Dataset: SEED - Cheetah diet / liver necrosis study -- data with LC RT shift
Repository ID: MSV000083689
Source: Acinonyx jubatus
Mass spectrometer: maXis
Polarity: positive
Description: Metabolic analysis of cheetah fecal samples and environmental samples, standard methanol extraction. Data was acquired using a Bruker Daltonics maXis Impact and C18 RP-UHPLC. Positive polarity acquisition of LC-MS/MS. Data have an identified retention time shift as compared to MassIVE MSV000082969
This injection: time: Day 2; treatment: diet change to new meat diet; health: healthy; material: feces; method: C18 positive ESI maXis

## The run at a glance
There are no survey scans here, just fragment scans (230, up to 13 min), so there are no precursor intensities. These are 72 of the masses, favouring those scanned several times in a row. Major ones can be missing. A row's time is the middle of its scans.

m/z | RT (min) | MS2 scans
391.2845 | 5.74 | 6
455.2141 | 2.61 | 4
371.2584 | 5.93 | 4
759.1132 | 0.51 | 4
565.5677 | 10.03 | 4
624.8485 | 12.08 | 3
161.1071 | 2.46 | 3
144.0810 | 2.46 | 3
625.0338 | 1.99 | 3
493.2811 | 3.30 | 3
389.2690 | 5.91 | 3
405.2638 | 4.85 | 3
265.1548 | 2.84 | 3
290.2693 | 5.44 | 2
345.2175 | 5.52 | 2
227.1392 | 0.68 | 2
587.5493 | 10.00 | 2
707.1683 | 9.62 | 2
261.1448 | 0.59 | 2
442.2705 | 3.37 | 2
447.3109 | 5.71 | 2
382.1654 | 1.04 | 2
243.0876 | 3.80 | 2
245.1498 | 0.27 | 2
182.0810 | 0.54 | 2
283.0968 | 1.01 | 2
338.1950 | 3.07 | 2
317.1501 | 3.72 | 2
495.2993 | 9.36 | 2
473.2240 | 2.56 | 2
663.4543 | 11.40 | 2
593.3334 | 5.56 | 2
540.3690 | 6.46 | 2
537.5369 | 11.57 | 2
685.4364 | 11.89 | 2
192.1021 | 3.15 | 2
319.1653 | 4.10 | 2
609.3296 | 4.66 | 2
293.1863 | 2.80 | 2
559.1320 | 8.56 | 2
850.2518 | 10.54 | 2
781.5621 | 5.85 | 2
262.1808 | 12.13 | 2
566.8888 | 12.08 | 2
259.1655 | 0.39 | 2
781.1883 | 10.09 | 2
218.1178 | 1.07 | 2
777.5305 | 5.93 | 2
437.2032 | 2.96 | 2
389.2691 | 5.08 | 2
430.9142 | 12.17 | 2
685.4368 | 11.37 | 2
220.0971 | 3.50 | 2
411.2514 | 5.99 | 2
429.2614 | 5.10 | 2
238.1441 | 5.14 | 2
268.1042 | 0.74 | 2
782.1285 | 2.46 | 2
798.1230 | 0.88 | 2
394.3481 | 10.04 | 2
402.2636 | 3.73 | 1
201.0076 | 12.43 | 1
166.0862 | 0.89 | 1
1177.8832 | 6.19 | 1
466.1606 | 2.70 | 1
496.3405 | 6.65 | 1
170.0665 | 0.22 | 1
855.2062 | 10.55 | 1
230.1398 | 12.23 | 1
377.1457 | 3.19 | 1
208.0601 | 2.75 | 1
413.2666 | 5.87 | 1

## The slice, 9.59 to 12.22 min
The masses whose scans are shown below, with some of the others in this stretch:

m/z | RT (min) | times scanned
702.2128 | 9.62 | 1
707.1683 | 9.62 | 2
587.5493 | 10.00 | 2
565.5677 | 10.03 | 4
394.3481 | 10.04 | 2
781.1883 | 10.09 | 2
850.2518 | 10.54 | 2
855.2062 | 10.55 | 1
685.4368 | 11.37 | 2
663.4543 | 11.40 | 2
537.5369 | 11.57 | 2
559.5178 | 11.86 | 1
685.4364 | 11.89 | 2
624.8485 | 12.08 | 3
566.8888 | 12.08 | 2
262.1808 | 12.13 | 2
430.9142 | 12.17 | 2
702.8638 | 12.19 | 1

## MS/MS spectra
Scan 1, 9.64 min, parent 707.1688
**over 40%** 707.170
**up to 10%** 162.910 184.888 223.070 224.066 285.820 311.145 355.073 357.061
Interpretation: Likely siloxane background ion. A better scan would help confirm this. (p = 0.93)

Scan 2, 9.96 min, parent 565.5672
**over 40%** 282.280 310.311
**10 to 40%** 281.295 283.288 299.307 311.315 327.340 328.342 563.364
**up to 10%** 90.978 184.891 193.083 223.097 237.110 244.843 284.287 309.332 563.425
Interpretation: Tentative composition C36H73N2O2+. This spectrum alone may not be enough to confirm it. (p = 0.83).
Possible structures for C36H72N2O2 [M+H]+ (probability):
N-[2-(hexadecanoylamino)ethyl]octadecanamide, CCCCCCCCCCCCCCCCCC(=O)NCCNC(=O)CCCCCCCCCCCCCCC (11%)
CCCCCCCCCCCCCCCC(=O)NCCN(CC)C(=O)CCCCCCCCCCCCCCC (in silico) (5%)
other (84%)
Peak formulas, by exact mass:
310.311: C20H40NO+
299.307: C18H39N2O+
282.280: C18H36NO+
281.295: C18H37N2+

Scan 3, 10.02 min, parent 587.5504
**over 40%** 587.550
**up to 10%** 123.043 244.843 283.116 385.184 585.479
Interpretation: Likely inorganic or metal-containing ion. A better scan would help confirm this. (p = 0.77)

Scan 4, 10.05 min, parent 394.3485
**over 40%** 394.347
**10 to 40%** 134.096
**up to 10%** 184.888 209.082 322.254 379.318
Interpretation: [M+H]+ of C28H43N; best candidate, uncertain: DODPA, CC(C)(C)CC(C)(C)c1ccc(Nc2ccc(C(C)(C)CC(C)(C)C)cc2)cc1. (p = 0.59).
Possible structures for C28H43N [M+H]+ (probability):
DODPA, CC(C)(C)CC(C)(C)c1ccc(Nc2ccc(C(C)(C)CC(C)(C)C)cc2)cc1 (59%)
other (41%)
Peak formulas, by exact mass:
394.347: C28H44N+ (precursor)
322.254: C23H32N+ (loss of C5H12)
134.096: C9H12N+

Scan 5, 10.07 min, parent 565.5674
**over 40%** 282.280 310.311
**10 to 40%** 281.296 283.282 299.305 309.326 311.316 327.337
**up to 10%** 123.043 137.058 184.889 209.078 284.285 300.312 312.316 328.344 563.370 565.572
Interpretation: [M+H]+ of C36H72N2O2; probably N-[2-(hexadecanoylamino)ethyl]octadecanamide, CCCCCCCCCCCCCCCCCC(=O)NCCNC(=O)CCCCCCCCCCCCCCC or a near isomer. (p = 0.73). Class: Fatty Acyls.
Peak formulas, by exact mass:
565.572: C36H73N2O2+ (precursor)
327.337: C20H43N2O+
310.311: C20H40NO+
309.326: C20H41N2+
299.305: C18H39N2O+
282.280: C18H36NO+
281.296: C18H37N2+

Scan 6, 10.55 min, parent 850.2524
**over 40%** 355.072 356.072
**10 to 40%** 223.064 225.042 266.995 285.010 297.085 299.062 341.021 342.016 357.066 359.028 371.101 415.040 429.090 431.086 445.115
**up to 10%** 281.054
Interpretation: Likely siloxane background ion. (p = 0.95)

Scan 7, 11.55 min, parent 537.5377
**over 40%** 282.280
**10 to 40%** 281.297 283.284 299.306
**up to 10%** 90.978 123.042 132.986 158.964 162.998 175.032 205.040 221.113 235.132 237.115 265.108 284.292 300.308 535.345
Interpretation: Tentative composition C34H69N2O2+. A better scan would help confirm this. (p = 0.86).
Possible structures for C34H68N2O2 [M+H]+ (probability):
N-[2-(hexadecanoylamino)ethyl]hexadecanamide, CCCCCCCCCCCCCCCC(=O)NCCNC(=O)CCCCCCCCCCCCCCC (32%)
2-hexyl-N-[2-(2-hexyldecanoylamino)ethyl]decanamide, CCCCCCCCC(CCCCCC)C(=O)NCCNC(=O)C(CCCCCC)CCCCCCCC (5%)
other (63%)
Peak formulas, by exact mass:
299.306: C18H39N2O+
282.280: C18H36NO+

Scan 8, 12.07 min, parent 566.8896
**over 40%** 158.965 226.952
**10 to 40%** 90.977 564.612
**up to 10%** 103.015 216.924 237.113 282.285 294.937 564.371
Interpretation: Likely salt cluster ion. (p = 0.80)

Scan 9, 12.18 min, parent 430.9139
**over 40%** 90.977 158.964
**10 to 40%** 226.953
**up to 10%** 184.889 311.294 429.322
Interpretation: Likely salt cluster ion. (p = 0.84)

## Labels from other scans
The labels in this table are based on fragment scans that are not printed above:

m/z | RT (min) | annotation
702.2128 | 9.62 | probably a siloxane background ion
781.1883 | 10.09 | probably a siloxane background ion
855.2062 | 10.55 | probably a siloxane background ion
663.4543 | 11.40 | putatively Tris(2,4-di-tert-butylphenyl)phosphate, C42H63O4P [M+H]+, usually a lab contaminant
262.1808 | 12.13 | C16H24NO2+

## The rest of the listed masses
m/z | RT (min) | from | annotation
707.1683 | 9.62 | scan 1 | probably a siloxane background ion
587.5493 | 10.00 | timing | probably [M+Na]+ of the molecule that gives 565.5677 (likely N-[2-(hexadecanoylamino)ethyl]octadecanamide or an isomer), usually a lab contaminant
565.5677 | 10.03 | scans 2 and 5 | likely N-[2-(hexadecanoylamino)ethyl]octadecanamide or an isomer, C36H72N2O2 [M+H]+, usually a lab contaminant
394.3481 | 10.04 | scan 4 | tentatively DODPA, C28H43N [M+H]+, usually a lab contaminant
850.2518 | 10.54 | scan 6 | probably a siloxane background ion
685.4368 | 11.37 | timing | probably [M+Na]+ of the molecule that gives 663.4543 (putatively Tris(2,4-di-tert-butylphenyl)phosphate), usually a lab contaminant
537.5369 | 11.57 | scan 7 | tentatively C34H69N2O2+
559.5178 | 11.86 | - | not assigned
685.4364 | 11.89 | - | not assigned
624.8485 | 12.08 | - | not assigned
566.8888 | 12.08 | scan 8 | probably a salt cluster ion
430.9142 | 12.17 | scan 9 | probably a salt cluster ion
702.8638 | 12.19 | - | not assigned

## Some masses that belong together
- At 10.03 min, 2 masses probably come from one molecule, likely N-[2-(hexadecanoylamino)ethyl]octadecanamide or an isomer (C36H72N2O2), usually a lab contaminant: 565.5677 [M+H]+ and 587.5493 [M+Na]+.
- At 11.40 min, 2 masses probably come from one molecule, putatively Tris(2,4-di-tert-butylphenyl)phosphate (C42H63O4P), usually a lab contaminant: 663.4543 [M+H]+ and 685.4368 [M+Na]+.